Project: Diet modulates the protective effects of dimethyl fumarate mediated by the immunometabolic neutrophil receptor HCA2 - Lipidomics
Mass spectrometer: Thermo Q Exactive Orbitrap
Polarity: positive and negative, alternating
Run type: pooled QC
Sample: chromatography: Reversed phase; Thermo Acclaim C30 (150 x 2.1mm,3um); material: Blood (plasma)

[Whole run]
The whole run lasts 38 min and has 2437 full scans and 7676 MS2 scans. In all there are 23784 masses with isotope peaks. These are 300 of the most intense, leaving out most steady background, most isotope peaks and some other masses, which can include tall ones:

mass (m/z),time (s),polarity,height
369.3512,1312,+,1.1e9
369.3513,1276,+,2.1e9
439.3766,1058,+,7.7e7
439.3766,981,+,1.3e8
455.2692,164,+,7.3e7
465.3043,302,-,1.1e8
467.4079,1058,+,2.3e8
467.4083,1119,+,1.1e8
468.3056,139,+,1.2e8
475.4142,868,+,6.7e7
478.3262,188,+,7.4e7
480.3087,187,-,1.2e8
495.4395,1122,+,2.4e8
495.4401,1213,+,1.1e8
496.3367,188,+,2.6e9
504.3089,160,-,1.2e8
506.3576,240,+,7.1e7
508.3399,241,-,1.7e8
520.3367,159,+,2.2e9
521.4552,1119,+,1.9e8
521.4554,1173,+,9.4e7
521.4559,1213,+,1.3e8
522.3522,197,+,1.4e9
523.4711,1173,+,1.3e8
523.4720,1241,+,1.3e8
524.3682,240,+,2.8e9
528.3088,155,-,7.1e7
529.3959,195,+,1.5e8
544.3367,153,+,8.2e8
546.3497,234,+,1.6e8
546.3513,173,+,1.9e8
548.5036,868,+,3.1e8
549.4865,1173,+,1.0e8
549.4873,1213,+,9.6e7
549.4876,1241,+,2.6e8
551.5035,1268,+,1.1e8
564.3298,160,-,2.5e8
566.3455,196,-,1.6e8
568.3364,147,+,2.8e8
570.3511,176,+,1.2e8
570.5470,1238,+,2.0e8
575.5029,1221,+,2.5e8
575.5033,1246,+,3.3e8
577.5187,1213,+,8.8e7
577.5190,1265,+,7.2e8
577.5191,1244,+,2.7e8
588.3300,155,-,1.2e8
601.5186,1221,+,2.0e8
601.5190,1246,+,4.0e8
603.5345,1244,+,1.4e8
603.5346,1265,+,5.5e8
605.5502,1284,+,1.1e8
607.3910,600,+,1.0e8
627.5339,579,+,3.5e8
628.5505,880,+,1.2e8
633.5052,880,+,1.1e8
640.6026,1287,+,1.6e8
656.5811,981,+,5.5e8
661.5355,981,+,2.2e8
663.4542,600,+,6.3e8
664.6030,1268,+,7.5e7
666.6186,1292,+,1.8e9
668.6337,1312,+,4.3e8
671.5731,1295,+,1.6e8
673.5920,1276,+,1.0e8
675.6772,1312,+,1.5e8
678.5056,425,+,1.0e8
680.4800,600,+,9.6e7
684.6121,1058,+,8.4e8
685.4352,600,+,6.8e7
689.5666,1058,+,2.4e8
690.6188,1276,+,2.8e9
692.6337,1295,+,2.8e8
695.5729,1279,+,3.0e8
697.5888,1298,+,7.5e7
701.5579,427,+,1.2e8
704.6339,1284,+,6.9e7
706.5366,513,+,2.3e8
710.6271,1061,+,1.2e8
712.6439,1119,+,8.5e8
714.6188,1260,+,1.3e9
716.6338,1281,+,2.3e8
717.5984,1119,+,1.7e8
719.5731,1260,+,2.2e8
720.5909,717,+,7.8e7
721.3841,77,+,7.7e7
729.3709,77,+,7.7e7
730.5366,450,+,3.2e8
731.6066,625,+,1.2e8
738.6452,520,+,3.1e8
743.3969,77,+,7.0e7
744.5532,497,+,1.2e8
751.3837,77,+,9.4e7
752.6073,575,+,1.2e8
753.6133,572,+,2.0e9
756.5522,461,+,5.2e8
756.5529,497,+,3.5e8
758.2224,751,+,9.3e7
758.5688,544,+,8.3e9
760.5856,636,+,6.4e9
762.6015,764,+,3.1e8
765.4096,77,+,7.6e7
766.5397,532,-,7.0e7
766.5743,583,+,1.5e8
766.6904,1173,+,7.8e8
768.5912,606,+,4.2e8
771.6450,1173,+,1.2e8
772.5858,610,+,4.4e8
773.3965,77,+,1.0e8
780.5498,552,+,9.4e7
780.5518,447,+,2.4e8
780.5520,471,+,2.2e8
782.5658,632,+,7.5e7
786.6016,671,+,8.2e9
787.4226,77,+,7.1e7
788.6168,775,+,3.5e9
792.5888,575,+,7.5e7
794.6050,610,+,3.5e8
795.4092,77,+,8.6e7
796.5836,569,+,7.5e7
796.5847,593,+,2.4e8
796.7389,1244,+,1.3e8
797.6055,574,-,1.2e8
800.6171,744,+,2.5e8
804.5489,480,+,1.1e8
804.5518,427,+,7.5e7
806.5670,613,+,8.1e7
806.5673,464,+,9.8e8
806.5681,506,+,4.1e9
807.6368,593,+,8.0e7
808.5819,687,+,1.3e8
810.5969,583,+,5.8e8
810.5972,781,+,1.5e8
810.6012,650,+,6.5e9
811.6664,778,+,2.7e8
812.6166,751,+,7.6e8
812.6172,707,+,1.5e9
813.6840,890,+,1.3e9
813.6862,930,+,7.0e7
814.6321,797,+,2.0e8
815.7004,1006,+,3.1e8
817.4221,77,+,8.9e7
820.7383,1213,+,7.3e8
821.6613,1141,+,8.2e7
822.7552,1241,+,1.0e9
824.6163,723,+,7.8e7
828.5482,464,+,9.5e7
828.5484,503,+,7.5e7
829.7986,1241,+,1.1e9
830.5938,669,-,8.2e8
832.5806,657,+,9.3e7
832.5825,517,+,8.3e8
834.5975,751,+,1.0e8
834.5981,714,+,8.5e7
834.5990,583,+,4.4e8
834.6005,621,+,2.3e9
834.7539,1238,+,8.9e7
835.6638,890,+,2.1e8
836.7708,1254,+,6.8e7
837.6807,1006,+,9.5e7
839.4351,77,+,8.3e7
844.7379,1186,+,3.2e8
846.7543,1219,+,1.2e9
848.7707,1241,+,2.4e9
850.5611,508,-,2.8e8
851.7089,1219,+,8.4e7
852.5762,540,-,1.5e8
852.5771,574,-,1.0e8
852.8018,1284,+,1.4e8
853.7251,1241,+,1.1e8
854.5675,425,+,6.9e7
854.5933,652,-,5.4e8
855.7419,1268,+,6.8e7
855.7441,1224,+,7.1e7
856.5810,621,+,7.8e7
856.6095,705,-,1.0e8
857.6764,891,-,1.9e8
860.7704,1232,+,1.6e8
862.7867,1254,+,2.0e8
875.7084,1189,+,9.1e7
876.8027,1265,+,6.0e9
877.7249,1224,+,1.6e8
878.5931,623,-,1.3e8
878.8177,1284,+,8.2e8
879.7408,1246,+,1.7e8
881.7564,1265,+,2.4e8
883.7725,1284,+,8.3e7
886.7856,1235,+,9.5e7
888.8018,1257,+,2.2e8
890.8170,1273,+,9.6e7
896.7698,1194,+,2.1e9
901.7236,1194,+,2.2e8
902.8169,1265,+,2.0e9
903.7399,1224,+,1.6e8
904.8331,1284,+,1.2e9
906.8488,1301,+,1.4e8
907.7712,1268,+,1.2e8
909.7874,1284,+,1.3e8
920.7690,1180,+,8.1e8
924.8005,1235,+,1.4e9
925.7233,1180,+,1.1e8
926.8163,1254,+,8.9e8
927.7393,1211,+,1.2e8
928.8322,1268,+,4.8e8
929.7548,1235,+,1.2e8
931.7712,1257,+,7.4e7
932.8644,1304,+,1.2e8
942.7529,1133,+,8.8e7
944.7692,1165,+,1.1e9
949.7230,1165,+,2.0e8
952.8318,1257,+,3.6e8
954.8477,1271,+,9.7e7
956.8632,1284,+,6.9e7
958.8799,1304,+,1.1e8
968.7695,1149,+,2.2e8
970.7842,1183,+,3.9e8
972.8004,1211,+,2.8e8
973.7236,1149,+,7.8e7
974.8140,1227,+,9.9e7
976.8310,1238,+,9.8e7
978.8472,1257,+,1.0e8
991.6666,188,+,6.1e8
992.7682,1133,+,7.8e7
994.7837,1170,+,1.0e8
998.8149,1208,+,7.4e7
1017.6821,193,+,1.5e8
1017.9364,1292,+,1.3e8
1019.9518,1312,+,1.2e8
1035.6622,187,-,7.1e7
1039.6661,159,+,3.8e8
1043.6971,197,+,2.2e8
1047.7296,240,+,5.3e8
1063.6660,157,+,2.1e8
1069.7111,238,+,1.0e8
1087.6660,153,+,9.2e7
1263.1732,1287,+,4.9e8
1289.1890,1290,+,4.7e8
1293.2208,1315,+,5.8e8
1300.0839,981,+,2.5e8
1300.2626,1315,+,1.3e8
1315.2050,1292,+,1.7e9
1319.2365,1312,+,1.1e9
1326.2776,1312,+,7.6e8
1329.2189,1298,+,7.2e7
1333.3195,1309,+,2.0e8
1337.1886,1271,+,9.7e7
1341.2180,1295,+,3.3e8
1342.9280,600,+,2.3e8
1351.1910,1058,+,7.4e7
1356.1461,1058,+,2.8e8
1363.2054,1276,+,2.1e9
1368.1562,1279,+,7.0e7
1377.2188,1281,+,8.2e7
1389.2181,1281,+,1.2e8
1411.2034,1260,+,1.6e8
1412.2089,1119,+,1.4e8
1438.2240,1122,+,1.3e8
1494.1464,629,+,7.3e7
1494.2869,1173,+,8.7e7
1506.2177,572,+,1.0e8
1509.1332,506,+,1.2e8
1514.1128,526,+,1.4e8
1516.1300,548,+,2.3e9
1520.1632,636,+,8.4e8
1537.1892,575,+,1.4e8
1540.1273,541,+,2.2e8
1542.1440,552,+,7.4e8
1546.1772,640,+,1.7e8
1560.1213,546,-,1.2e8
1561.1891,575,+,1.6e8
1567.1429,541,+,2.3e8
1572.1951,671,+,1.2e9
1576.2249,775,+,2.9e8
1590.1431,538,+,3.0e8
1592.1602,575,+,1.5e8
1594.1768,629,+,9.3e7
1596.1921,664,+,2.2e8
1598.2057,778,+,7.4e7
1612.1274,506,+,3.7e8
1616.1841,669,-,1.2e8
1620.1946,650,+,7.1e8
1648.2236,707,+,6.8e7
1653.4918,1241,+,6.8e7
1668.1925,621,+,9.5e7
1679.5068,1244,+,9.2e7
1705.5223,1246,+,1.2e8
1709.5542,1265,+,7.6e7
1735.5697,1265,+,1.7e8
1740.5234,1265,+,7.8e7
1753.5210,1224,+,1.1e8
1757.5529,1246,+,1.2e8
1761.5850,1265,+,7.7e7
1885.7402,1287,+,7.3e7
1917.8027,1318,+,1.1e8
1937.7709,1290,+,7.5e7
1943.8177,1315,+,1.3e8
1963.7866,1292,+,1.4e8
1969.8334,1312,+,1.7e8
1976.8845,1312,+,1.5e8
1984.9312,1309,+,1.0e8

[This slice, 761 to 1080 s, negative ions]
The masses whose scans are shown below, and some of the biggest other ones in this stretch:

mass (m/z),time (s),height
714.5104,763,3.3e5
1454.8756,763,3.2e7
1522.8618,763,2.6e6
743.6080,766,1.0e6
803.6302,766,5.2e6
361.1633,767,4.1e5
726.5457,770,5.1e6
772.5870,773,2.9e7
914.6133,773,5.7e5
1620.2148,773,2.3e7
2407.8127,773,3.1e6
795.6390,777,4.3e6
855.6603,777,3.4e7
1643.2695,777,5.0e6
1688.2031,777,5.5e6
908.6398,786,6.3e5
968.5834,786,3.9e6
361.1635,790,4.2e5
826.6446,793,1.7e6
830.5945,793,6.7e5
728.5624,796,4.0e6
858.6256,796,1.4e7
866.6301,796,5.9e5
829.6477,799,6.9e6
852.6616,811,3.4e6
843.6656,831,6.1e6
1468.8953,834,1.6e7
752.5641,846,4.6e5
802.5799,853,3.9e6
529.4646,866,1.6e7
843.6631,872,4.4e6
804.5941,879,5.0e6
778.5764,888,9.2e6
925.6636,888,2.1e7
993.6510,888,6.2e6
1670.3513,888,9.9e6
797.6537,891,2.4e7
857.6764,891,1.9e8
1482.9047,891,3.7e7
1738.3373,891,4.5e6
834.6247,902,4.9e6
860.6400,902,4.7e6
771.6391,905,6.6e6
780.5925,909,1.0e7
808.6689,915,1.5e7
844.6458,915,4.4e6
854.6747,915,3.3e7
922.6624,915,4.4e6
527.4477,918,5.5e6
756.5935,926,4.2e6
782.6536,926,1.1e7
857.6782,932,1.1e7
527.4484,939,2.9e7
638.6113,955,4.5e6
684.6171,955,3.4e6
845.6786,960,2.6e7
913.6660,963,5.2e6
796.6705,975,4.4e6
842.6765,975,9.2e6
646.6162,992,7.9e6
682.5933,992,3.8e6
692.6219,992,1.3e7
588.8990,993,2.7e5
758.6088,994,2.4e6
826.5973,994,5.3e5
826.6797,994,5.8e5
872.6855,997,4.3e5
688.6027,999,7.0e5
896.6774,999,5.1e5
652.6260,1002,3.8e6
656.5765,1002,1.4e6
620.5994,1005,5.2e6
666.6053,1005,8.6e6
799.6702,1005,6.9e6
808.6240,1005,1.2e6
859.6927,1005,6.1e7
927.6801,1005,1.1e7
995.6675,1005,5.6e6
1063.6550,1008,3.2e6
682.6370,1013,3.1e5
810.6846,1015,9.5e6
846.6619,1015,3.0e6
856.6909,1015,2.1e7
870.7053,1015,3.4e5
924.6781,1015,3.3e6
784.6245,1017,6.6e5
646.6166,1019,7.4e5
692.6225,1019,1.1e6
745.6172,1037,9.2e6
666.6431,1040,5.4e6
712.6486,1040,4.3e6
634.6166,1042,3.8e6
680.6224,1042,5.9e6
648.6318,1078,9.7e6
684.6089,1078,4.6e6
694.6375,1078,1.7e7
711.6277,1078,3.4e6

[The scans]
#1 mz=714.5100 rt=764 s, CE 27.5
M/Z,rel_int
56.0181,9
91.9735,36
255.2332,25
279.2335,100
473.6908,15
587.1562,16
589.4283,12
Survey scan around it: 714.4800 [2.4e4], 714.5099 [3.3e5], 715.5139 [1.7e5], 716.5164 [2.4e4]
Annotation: Likely formula C39H74NO8P ([M-H]-, ion C39H73NO8P-). (p = 0.82). Likely class: Glycerophospholipids.
Assigned peaks:
  255.2332: C16H31O2-
  279.2335: C18H31O2-
  589.4283: C32H62O7P-

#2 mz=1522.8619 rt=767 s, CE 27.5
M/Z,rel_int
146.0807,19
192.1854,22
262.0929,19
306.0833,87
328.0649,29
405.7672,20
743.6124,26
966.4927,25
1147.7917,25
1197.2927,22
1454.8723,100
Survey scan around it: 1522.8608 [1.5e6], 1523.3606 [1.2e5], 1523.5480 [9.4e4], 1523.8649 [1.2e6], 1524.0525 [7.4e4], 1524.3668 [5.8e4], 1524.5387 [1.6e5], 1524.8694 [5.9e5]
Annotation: Tentatively CCCCCCCCCCCCCC=CC(O)C(COC1OC(CO)C(OC2OC(CO)C(OC3OC(CO)C(O)C(O)C3NC(C)=O)C(OC3(C(=O)O)CC(O)C(NC(=O)CO)C(C(O)C(O)CO)O3)C2O)C(O)C1O)NC(=O)CCCCCCCCCCCCCCCCCCCCC or a related isomer (C71H129N3O27, [M-H+HCOONa]-). This ion alone may not settle the call. (p = 0.51)

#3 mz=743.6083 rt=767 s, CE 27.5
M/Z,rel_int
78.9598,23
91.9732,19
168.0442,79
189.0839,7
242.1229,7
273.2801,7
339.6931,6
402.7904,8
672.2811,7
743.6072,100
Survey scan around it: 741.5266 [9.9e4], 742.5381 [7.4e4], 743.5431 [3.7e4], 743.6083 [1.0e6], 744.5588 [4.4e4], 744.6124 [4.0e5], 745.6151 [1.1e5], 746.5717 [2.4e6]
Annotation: A weak lead: SM 37:1;O2, C42H85N2O6P, [M-H]-. (p = 0.54).
Assigned peaks:
  78.9598: O3P-
  168.0442: C4H11NO4P-
  273.2801: C17H37O2-
  743.6072: C42H84N2O6P- (precursor)

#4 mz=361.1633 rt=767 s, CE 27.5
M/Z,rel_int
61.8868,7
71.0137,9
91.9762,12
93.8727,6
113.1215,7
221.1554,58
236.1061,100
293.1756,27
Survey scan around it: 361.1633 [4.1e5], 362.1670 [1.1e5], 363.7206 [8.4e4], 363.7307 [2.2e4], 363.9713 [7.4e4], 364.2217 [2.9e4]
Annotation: Likely formula C17H26O4 ([M-H+HCOONa]-, ion C18H26NaO6-). This ion alone may not settle the call. (p = 0.86).
Assigned peaks:
  71.0137: C3H3O2-
  221.1554: C14H21O2-

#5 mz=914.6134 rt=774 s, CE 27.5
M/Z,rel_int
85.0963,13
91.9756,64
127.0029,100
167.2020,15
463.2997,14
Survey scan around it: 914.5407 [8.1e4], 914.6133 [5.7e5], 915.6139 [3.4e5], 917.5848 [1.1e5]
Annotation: Ion formula probably C47H90NNaO12P-. This ion alone may not settle the call. (p = 0.57)

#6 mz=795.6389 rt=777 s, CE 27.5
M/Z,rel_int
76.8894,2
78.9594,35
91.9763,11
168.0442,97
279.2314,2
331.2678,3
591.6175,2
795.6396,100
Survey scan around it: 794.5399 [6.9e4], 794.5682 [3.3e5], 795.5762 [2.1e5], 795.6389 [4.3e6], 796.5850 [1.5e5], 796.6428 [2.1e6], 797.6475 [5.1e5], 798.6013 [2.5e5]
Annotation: Likely the lipid SM 41:3;O2 (C46H89N2O6P, [M-H]-). (p = 0.83).
Assigned peaks:
  78.9594: O3P-
  168.0442: C4H11NO4P-
  795.6396: C46H88N2O6P- (precursor)

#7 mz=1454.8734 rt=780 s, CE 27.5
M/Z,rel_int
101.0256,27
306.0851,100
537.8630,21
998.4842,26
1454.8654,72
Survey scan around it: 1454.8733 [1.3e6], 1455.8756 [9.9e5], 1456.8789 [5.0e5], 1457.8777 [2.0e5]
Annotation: This mass peaks at the same time as that of scan 2, and the two masses fit one molecule, C71H129N3O27, as [M-H+HCOONa]- there and [M-H]- here. That would make the ion C71H128N3O27-.
Assigned peaks:
  101.0256: C4H5O3-
  306.0851: C11H16NO9-
  1454.8654: C71H128N3O27- (precursor)
Candidates for C71H129N3O27 [M-H]-, with the chance of each:
  CCCCCCCCCCCCCC=CC(O)C(COC1OC(CO)C(OC2OC(CO)C(OC3OC(CO)C(O)C(O)C3NC(C)=O)C(OC3(C(=O)O)CC(O)C(NC(=O)CO)C(C(O)C(O)CO)O3)C2O)C(O)C1O)NC(=O)CCCCCCCCCCCCCCCCCCCCC (35%)
  GM2 t18:0/22:1, CCCCCCCCC=CCCCCCCCCCCCC(=O)NC(COC1OC(CO)C(OC2OC(CO)C(OC3OC(CO)C(O)C(O)C3NC(C)=O)C(OC3(C(=O)O)CC(O)C(NC(C)=O)C(C(O)C(O)CO)O3)C2O)C(O)C1O)C(O)C(O)CCCCCCCCCCCCCC (5%)
  not listed (60%)

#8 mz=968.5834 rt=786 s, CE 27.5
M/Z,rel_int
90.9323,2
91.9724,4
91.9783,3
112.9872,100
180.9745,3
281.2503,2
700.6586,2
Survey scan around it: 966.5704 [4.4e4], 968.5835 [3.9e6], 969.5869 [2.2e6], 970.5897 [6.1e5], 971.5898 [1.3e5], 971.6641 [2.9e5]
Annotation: Ion formula probably C49H86F3NO12P-. This ion alone may not settle the call. (p = 0.58)

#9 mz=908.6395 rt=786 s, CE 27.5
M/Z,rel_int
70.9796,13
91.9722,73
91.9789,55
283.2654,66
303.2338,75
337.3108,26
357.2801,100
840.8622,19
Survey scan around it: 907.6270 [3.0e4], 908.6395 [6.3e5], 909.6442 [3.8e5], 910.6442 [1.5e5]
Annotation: Likely the lipid PC 42:5 (C50H90NO8P, [M+HCOO]-). (p = 0.78).
Assigned peaks:
  283.2654: C18H35O2-
  303.2338: C20H31O2-
  337.3108: C22H41O2-
  357.2801: C24H37O2-

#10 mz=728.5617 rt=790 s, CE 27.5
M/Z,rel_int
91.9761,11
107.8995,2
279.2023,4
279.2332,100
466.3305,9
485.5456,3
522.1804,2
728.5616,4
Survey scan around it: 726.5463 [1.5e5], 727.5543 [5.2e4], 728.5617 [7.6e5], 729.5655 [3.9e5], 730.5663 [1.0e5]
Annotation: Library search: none. Candidate ion formulas, none certain: C41H79NO7P-, score 0.62; C41H78NO9-, score 0.29. The first would be C41H80NO7P as [M-H]-. Under C41H79NO7P-: assigned ions: 466.3305 C23H49NO6P-, 279.2332 C18H31O2-.

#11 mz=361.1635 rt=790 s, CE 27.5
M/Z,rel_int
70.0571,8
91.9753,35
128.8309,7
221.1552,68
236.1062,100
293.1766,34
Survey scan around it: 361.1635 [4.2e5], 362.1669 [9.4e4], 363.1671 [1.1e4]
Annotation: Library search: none. Candidate ion formulas, none certain: C20H25O6-, score 0.37.

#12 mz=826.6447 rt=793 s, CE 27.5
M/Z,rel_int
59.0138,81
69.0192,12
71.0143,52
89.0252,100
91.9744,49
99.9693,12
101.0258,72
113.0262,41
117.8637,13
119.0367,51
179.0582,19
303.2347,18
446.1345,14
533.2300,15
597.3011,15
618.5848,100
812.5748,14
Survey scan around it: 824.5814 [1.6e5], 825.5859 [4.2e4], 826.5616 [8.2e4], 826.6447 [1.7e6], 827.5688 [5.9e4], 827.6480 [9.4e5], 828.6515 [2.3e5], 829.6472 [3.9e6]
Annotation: Ion formula probably C47H88NO10-. This ion alone may not settle the call. (p = 0.88).
Assigned peaks:
  59.0138: C2H3O2-
  71.0143: C3H3O2-
  89.0252: C3H5O3-
  101.0258: C4H5O3-
  119.0367: C4H7O4-
  179.0582: C6H11O6-
  303.2347: C20H31O2-
  618.5848: C40H76NO3-

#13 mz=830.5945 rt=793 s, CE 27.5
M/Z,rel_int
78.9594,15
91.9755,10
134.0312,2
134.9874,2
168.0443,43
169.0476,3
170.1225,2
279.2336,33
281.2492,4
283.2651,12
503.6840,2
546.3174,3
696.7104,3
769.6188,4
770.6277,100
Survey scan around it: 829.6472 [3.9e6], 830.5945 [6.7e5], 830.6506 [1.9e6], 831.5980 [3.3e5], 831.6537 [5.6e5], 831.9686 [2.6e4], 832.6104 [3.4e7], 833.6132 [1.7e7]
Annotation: The ion is C45H85NO10P-. (p = 0.98) Likely class: Glycerophospholipids. The spectrum may be mixed.
Assigned peaks:
  78.9594: O3P-
  168.0443: C4H11NO4P-
  279.2336: C18H31O2-
  283.2651: C18H35O2-

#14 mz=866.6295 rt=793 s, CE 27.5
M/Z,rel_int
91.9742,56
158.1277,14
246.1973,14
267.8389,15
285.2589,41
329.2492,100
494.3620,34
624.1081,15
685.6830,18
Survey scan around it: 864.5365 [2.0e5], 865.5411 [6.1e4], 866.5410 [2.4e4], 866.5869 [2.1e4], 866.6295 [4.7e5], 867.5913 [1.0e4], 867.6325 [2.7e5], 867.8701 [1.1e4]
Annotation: Likely the lipid PC O-40:5 (C48H88NO7P, [M+HCOO]-). (p = 0.75).
Assigned peaks:
  285.2589: C21H33-
  329.2492: C22H33O2-
  494.3620: C25H53NO6P-
  685.6830: C47H89O2-

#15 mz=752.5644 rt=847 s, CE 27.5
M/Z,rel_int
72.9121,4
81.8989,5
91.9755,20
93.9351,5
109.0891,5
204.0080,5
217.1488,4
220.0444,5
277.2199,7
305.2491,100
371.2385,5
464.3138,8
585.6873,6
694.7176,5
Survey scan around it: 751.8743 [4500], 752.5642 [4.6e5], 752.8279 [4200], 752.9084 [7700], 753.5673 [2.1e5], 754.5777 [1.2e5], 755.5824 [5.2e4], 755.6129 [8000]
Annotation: Likely formula C43H80NO7P ([M-H]-, ion C43H79NO7P-). This scan alone may not settle the call. (p = 0.89).
Assigned peaks:
  277.2199: C18H29O2-
  305.2491: C20H33O2-
  464.3138: C23H47NO6P-

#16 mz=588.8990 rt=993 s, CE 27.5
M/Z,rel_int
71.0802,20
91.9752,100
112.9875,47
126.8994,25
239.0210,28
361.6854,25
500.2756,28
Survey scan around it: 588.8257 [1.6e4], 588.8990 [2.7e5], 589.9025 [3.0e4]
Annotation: Likely inorganic or metal-containing ion. (p = 0.65)

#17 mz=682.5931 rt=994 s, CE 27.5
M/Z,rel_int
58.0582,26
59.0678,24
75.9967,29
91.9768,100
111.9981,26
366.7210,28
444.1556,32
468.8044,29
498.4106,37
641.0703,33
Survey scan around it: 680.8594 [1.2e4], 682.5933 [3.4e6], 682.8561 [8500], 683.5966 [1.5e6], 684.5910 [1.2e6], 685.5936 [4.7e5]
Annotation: The ion is C42H81ClNO3-. This ion alone may not settle the call. Some main peaks are unassigned, so the spectrum may be mixed.

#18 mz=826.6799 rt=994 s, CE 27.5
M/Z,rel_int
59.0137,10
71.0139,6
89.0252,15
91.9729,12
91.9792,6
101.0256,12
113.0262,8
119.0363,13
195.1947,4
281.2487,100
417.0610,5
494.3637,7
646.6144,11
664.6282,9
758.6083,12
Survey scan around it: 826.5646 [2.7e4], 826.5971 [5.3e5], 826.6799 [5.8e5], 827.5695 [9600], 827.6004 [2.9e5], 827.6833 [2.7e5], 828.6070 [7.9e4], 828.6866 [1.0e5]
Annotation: Ion formula probably C48H92NO9-. This ion alone may not settle the call. (p = 0.68).
Assigned peaks:
  59.0137: C2H3O2-
  71.0139: C3H3O2-
  89.0252: C3H5O3-
  101.0256: C4H5O3-
  119.0363: C4H7O4-
  281.2487: C18H33O2-
  646.6144: C42H80NO3-
  664.6282: C42H82NO4-

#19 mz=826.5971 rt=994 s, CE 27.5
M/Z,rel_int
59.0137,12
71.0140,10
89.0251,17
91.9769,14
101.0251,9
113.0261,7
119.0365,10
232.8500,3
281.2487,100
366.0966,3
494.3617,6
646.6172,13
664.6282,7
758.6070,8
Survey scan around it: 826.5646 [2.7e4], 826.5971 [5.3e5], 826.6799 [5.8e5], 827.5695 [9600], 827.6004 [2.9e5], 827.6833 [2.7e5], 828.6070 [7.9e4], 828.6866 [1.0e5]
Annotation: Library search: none. Formula: undetermined. Fragments with one fitting formula: 113.0261 C5H5O3-, 101.0251 C4H5O3-, 89.0251 C3H5O3-, 71.0140 C3H3O2-, 59.0137 C2H3O2-. The spectrum may be mixed.

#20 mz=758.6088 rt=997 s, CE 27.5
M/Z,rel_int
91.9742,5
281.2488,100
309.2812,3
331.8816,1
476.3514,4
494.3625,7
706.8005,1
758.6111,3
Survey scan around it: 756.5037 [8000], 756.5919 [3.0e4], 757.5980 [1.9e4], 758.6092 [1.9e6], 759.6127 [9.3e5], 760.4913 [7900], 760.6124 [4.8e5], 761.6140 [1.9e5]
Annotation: Likely formula C43H86NO7P ([M-H]-, ion C43H85NO7P-). (p = 0.99).
Assigned peaks:
  281.2488: C18H33O2-
  494.3625: C25H53NO6P-
  758.6111: C43H85NO7P- (precursor)

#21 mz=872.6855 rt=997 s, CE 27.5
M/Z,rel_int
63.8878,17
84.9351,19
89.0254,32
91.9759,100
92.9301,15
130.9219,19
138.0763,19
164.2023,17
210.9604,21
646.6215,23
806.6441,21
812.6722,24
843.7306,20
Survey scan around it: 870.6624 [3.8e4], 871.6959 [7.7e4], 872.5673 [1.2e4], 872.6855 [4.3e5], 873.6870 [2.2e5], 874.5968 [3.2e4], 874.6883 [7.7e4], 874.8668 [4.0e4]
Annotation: Ion formula probably C49H94NO11-. (p = 0.73).
Assigned peaks:
  89.0254: C3H5O3-
  138.0763: C4H12NO4-
  646.6215: C42H80NO3-
  806.6441: C44H88NO11- (C5H6 lost)

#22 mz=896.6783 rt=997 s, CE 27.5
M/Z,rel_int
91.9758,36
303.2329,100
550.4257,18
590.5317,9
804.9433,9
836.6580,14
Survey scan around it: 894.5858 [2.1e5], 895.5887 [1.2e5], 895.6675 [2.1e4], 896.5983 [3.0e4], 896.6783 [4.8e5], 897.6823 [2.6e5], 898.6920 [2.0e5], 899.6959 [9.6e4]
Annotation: A weak lead: PC O-42:4, C50H94NO7P, [M+HCOO]-. This scan alone may not settle the call. (p = 0.67).
Assigned peaks:
  303.2329: C20H31O2-
  550.4257: C29H61NO6P-
  590.5317: C34H73NO4P-
  836.6580: C49H91NO7P- (C2H4O2 lost)

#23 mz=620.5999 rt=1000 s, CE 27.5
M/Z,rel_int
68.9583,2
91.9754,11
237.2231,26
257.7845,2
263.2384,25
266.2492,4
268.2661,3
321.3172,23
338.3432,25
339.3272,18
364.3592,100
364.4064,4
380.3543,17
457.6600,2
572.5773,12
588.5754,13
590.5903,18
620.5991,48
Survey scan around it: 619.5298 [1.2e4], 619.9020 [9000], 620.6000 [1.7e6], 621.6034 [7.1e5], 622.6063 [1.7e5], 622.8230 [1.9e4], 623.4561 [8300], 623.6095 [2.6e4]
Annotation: C40H79NO3, [M-H]-: Cer 40:1;O2 or an isomer (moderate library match).
Assigned peaks:
  237.2231: C16H29O-
  263.2384: C18H31O-
  268.2661: C17H34NO-
  321.3172: C22H41O-
  338.3432: C22H44NO-
  339.3272: C22H43O2-
  364.3592: C24H46NO-
  380.3543: C24H46NO2-
  572.5773: C39H74NO- (CH4O2 lost)
  588.5754: C39H74NO2- (CH4O lost)
  590.5903: C39H76NO2- (CH2O lost)
  620.5991: C40H78NO3- (precursor)

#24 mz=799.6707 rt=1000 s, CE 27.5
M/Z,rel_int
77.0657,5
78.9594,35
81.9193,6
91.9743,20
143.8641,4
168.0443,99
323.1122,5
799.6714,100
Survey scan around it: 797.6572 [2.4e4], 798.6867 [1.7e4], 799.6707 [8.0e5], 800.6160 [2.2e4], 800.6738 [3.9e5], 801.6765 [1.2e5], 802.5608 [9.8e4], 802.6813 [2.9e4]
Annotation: Likely formula C46H93N2O6P ([M-H]-, ion C46H92N2O6P-). (p = 0.83).
Assigned peaks:
  78.9594: O3P-
  168.0443: C4H11NO4P-
  799.6714: C46H92N2O6P- (precursor)

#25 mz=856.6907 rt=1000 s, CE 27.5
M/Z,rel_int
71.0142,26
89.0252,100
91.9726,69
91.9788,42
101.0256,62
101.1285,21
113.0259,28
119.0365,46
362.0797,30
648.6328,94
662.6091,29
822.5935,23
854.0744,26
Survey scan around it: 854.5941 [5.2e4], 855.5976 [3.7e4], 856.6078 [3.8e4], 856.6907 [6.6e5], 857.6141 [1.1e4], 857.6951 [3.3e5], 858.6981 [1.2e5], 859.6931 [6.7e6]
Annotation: Ion formula probably C49H94NO10-. This scan alone may not settle the call. (p = 0.70).
Assigned peaks:
  71.0142: C3H3O2-
  89.0252: C3H5O3-
  101.0256: C4H5O3-
  113.0259: C5H5O3-
  119.0365: C4H7O4-
  648.6328: C42H82NO3-
  662.6091: C42H80NO4-

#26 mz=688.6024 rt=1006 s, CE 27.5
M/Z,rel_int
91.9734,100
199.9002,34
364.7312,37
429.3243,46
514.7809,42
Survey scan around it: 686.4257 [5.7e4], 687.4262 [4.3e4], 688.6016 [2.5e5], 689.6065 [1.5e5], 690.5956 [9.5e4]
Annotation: Likely inorganic or metal-containing ion. (p = 0.65)

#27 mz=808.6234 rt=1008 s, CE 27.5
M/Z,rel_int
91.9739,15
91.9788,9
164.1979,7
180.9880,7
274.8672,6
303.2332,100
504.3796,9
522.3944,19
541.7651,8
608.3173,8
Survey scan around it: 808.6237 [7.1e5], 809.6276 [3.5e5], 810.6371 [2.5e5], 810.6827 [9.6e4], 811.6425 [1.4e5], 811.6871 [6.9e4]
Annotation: Likely formula C47H88NO7P ([M-H]-, ion C47H87NO7P-). This scan alone may not settle the call. (p = 0.87).
Assigned peaks:
  303.2332: C20H31O2-
  504.3796: C27H55NO5P-
  522.3944: C27H57NO6P-

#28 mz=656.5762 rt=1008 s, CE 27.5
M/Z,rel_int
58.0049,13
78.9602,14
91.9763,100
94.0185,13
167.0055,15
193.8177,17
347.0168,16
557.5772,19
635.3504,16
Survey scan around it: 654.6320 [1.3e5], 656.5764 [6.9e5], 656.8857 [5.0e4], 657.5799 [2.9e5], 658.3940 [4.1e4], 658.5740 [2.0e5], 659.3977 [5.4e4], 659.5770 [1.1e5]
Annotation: Elutes with scan 23, and the two masses fit one molecule, C40H79NO3, as [M-H]- there and [M+Cl]- here. That would make the ion C40H79ClNO3-.

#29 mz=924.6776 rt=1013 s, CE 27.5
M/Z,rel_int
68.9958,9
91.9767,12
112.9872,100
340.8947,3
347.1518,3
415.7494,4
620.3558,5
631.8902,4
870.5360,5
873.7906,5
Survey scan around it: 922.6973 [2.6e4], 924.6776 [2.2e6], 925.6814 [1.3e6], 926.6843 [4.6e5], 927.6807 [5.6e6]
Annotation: This mass peaks at the same time as that of scan 25, and the two masses fit one molecule, C48H93NO8, as [M+HCOO]- there and [M+HCOO+HCOONa]- here. Without that clue: Likely the lipid HexCer 42:1;O2 (C48H93NO8, [M+CF3COO]-). This ion alone may not settle the call. (p = 0.80).
Assigned peaks:
  68.9958: CF3-

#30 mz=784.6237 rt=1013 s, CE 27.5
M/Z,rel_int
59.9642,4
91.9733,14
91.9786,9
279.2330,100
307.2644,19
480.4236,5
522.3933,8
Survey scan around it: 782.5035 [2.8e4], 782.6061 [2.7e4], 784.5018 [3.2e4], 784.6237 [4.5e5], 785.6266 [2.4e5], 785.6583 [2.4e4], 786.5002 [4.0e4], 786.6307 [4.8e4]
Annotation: Likely the lipid PE O-40:2 (C45H88NO7P, [M-H]-). (p = 0.83).
Assigned peaks:
  279.2330: C18H31O2-
  307.2644: C20H35O2-
  480.4236: C26H59NO4P-
  522.3933: C27H57NO6P-

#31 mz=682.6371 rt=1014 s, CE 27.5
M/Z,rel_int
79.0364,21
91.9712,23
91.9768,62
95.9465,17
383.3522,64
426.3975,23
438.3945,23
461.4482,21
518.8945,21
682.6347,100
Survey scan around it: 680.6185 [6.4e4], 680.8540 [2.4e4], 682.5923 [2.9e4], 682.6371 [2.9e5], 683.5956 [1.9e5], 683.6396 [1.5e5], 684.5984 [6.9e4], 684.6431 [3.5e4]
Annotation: Likely formula C42H85NO5 ([M-H]-, ion C42H84NO5-). (p = 0.92).
Assigned peaks:
  383.3522: C24H47O3-
  426.3975: C26H52NO3-
  438.3945: C27H52NO3-
  682.6347: C42H84NO5- (precursor)

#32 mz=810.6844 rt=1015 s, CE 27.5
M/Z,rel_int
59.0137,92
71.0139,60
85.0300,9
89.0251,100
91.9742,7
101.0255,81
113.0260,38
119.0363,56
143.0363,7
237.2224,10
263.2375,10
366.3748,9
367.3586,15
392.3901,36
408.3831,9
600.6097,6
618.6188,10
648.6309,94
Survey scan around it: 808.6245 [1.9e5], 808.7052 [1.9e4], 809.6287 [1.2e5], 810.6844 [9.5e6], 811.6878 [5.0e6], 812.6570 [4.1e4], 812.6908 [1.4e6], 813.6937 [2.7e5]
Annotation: Appears at about the same time as scan 29, and the two masses fit one molecule, C48H93NO8, as [M+CF3COO]- there and [M-H]- here. So this ion is probably C48H92NO8-.
Assigned peaks:
  59.0137: C2H3O2-
  71.0139: C3H3O2-
  85.0300: C4H5O2-
  89.0251: C3H5O3-
  101.0255: C4H5O3-
  113.0260: C5H5O3-
  119.0363: C4H7O4-
  143.0363: C6H7O4-
  237.2224: C16H29O-
  263.2375: C18H31O-
  366.3748: C24H48NO-
  367.3586: C24H47O2-
  392.3901: C26H50NO-
  408.3831: C26H50NO2-
  600.6097: C41H78NO-
  618.6188: C41H80NO2-
  648.6309: C42H82NO3-

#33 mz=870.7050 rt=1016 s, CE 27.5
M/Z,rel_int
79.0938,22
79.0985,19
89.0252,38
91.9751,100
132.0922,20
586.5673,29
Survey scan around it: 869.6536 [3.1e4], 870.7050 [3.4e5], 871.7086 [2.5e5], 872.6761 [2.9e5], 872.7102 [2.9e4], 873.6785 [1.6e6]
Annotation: Likely the lipid HexCer 42:1;O2 (C48H93NO8, [M+CH3COO]-). (p = 0.80).
Assigned peaks:
  89.0252: C3H5O3-

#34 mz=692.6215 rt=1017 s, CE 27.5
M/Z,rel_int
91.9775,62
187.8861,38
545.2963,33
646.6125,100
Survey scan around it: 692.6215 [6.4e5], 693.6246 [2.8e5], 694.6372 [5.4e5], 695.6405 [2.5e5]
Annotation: Ion formula probably C43H82NO5-. Some main peaks are unassigned, so the spectrum may be mixed.

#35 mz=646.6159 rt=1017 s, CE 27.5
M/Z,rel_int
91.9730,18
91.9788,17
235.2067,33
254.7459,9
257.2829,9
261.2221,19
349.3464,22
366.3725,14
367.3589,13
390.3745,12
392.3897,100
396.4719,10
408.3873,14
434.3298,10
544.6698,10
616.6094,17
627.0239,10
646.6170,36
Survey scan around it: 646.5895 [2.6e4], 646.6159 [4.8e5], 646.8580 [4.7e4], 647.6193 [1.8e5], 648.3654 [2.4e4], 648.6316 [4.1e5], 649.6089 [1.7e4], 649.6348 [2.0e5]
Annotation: A weak lead: Cer 42:2;O2, C42H81NO3, [M-H]-. (p = 0.60).
Assigned peaks:
  235.2067: C16H27O-
  261.2221: C18H29O-
  349.3464: C24H45O-
  366.3725: C24H48NO-
  367.3589: C24H47O2-
  390.3745: C26H48NO-
  392.3897: C26H50NO-
  408.3873: C26H50NO2-
  616.6094: C41H78NO2- (CH2O lost)
  646.6170: C42H80NO3- (precursor)

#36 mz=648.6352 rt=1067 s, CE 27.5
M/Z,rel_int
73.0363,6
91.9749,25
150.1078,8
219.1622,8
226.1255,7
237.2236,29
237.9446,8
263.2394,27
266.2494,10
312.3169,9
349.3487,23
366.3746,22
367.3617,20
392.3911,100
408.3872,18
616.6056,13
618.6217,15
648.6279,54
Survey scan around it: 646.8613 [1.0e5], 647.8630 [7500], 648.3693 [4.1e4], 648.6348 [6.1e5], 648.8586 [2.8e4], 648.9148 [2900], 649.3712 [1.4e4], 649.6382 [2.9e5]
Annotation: [M-H]- of C42H83NO3. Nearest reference: Cer 42:1;O2; the fit is partial.
Assigned peaks:
  237.2236: C16H29O-
  263.2394: C18H31O-
  266.2494: C17H32NO-
  349.3487: C24H45O-
  366.3746: C24H48NO-
  367.3617: C24H47O2-
  392.3911: C26H50NO-
  408.3872: C26H50NO2-
  648.6279: C42H82NO3- (precursor)

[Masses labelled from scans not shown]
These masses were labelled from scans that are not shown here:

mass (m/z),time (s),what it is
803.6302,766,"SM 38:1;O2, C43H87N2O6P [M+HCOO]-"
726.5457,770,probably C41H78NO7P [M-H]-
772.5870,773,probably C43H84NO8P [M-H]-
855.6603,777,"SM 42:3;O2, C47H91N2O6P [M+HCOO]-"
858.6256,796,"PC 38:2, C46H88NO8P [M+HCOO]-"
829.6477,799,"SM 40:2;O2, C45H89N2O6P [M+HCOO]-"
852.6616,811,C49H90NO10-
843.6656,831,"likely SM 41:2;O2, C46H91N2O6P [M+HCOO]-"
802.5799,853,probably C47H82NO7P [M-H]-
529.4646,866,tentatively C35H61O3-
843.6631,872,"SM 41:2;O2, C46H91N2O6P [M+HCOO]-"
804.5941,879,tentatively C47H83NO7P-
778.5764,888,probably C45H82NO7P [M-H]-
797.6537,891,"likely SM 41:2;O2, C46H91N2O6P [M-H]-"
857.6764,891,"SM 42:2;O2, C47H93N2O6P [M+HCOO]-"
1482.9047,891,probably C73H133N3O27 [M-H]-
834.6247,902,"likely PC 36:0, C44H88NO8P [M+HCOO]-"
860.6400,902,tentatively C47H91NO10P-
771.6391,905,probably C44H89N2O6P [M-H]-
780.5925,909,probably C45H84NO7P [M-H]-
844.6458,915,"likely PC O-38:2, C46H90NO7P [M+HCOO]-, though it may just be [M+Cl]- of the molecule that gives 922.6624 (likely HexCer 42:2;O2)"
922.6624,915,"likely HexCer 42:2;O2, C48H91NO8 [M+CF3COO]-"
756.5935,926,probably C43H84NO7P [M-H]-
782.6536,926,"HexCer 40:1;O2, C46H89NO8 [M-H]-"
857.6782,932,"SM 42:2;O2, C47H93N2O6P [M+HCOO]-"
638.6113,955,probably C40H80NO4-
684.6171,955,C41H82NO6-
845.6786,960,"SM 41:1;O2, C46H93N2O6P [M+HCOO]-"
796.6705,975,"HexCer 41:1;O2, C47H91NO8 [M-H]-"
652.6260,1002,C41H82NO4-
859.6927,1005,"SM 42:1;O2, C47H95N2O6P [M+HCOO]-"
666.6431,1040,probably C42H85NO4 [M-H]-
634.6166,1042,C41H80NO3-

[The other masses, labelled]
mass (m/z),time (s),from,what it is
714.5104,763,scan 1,probably C39H74NO8P [M-H]-
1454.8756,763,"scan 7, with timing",probably [M-H]- of the molecule that gives 1522.8618 (C71H129N3O27)
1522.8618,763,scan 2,"tentatively CCCCCCCCCCCCCC=CC(O)C(COC1OC(CO)C(OC2OC(CO)C(OC3OC(CO)C(O)C(O)C3NC(C)=O)C(OC3(C(=O)O)CC(O)C(NC(=O)CO)C(C(O)C(O)CO)O3)C2O)C(O)C1O)NC(=O)CCCCCCCCCCCCCCCCCCCCC or an isomer, C71H129N3O27 [M-H+HCOONa]-"
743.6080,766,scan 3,"tentatively SM 37:1;O2, C42H85N2O6P [M-H]-"
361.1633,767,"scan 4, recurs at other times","probably C17H26O4 [M-H+HCOONa]- (perhaps background, or a peak's tail)"
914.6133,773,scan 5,tentatively C47H90NNaO12P-
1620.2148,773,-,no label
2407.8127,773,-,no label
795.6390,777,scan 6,"likely SM 41:3;O2, C46H89N2O6P [M-H]-"
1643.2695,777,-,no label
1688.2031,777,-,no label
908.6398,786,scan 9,"likely PC 42:5, C50H90NO8P [M+HCOO]-"
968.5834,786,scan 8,tentatively C49H86F3NO12P-
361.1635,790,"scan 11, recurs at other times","no label (perhaps background, or a peak's tail)"
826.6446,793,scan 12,tentatively C47H88NO10-
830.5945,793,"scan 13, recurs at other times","C45H85NO10P- (the spectrum may be mixed) (perhaps background, or a peak's tail)"
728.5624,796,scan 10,no label
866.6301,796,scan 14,"likely PC O-40:5, C48H88NO7P [M+HCOO]-"
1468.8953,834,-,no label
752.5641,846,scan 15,probably C43H80NO7P [M-H]-
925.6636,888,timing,probably [M+HCOO+HCOONa]- of the molecule that gives 857.6764 (SM 42:2;O2)
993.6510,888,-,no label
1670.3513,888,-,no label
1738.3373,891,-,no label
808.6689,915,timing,probably [M-H]- of the molecule that gives 922.6624 (likely HexCer 42:2;O2)
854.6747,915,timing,probably [M+HCOO]- of the molecule that gives 922.6624 (likely HexCer 42:2;O2)
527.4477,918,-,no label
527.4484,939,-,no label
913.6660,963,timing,probably [M+HCOO+HCOONa]- of the molecule that gives 845.6786 (SM 41:1;O2)
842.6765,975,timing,probably [M+HCOO]- of the molecule that gives 796.6705 (HexCer 41:1;O2)
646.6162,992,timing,probably [M-H]- of the molecule that gives 682.5933 (C42H81NO3)
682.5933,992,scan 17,"probably C42H81ClNO3- (the spectrum may be mixed), which with 646.6162 and 692.6219 fits [M+Cl]- of C42H81NO3"
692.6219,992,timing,probably [M+HCOO]- of the molecule that gives 682.5933 (C42H81NO3)
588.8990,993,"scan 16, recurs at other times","probably an inorganic or metal-containing ion (perhaps background, or a peak's tail)"
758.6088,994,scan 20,probably C43H86NO7P [M-H]-
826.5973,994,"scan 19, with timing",probably [M-H+HCOONa]- of the molecule that gives 758.6088 (C43H86NO7P)
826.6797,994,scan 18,tentatively C48H92NO9-
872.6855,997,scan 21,tentatively C49H94NO11-
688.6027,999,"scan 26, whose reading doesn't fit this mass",no label
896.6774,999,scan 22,"tentatively PC O-42:4, C50H94NO7P [M+HCOO]-"
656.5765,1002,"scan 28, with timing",probably [M+Cl]- of the molecule that gives 620.5994 (tentatively Cer 40:1;O2 or an isomer)
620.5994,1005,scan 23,"tentatively Cer 40:1;O2 or an isomer, C40H79NO3 [M-H]-"
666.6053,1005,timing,probably [M+HCOO]- of the molecule that gives 620.5994 (tentatively Cer 40:1;O2 or an isomer)
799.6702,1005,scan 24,probably C46H93N2O6P [M-H]-
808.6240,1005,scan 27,probably C47H88NO7P [M-H]-
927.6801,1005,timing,probably [M+HCOO+HCOONa]- of the molecule that gives 859.6927 (SM 42:1;O2)
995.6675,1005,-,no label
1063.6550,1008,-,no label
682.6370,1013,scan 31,probably C42H85NO5 [M-H]-
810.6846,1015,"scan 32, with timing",probably [M-H]- of the molecule that gives 924.6781 (likely HexCer 42:1;O2)
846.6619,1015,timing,probably [M+Cl]- of the molecule that gives 924.6781 (likely HexCer 42:1;O2)
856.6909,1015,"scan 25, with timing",probably [M+HCOO]- of the molecule that gives 924.6781 (likely HexCer 42:1;O2)
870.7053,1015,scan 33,"likely HexCer 42:1;O2, C48H93NO8 [M+CH3COO]-"
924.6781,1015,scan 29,"likely HexCer 42:1;O2, C48H93NO8 [M+CF3COO]-"
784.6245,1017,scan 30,"likely PE O-40:2, C45H88NO7P [M-H]-"
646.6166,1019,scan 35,"tentatively Cer 42:2;O2, C42H81NO3 [M-H]-"
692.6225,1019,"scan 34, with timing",probably [M+HCOO]- of the molecule that gives 646.6166 (tentatively Cer 42:2;O2)
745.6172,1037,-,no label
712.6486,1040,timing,probably [M+HCOO]- of the molecule that gives 666.6431 (C42H85NO4)
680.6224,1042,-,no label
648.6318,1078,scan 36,"tentatively Cer 42:1;O2 or an isomer, C42H83NO3 [M-H]-"
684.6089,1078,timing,probably [M+Cl]- of the molecule that gives 648.6318 (tentatively Cer 42:1;O2 or an isomer)
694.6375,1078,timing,probably [M+HCOO]- of the molecule that gives 648.6318 (tentatively Cer 42:1;O2 or an isomer)
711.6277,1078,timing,probably [M+NO3]- of the molecule that gives 648.6318 (tentatively Cer 42:1;O2 or an isomer)

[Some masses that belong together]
- At 763 s, 2 masses probably come from one molecule, tentatively CCCCCCCCCCCCCC=CC(O)C(COC1OC(CO)C(OC2OC(CO)C(OC3OC(CO)C(O)C(O)C3NC(C)=O)C(OC3(C(=O)O)CC(O)C(NC(=O)CO)C(C(O)C(O)CO)O3)C2O)C(O)C1O)NC(=O)CCCCCCCCCCCCCCCCCCCCC or an isomer (C71H129N3O27): 1522.8618 [M-H+HCOONa]- and 1454.8756 [M-H]-.
- At 891 s, 2 masses probably come from one molecule, SM 42:2;O2 (C47H93N2O6P): 857.6764 [M+HCOO]- and 925.6636 [M+HCOO+HCOONa]-.
- At 915 s, 3 masses probably come from one molecule, likely HexCer 42:2;O2 (C48H91NO8): 922.6624 [M+CF3COO]-, 808.6689 [M-H]- and 854.6747 [M+HCOO]-.
- At 960 s, 2 masses probably come from one molecule, SM 41:1;O2 (C46H93N2O6P): 845.6786 [M+HCOO]- and 913.6660 [M+HCOO+HCOONa]-.
- At 975 s, 2 masses probably come from one molecule, HexCer 41:1;O2 (C47H91NO8): 796.6705 [M-H]- and 842.6765 [M+HCOO]-.
- At 992 s, 3 masses probably come from one molecule, C42H81NO3: 682.5933 [M+Cl]-, 646.6162 [M-H]- and 692.6219 [M+HCOO]-.
- At 994 s, 2 masses probably come from one molecule, C43H86NO7P: 758.6088 [M-H]- and 826.5973 [M-H+HCOONa]-.
- At 1005 s, 2 masses probably come from one molecule, SM 42:1;O2 (C47H95N2O6P): 859.6927 [M+HCOO]- and 927.6801 [M+HCOO+HCOONa]-.
- At 1005 s, 3 masses probably come from one molecule, tentatively Cer 40:1;O2 or an isomer (C40H79NO3): 620.5994 [M-H]-, 666.6053 [M+HCOO]- and 656.5765 [M+Cl]-.
- At 1015 s, 4 masses probably come from one molecule, likely HexCer 42:1;O2 (C48H93NO8): 924.6781 [M+CF3COO]-, 810.6846 [M-H]-, 856.6909 [M+HCOO]- and 846.6619 [M+Cl]-.
- At 1019 s, 2 masses probably come from one molecule, tentatively Cer 42:2;O2 (C42H81NO3): 646.6166 [M-H]- and 692.6225 [M+HCOO]-.
- At 1040 s, 2 masses probably come from one molecule, C42H85NO4: 666.6431 [M-H]- and 712.6486 [M+HCOO]-.
- At 1078 s, 4 masses probably come from one molecule, tentatively Cer 42:1;O2 or an isomer (C42H83NO3): 648.6318 [M-H]-, 694.6375 [M+HCOO]-, 684.6089 [M+Cl]- and 711.6277 [M+NO3]-.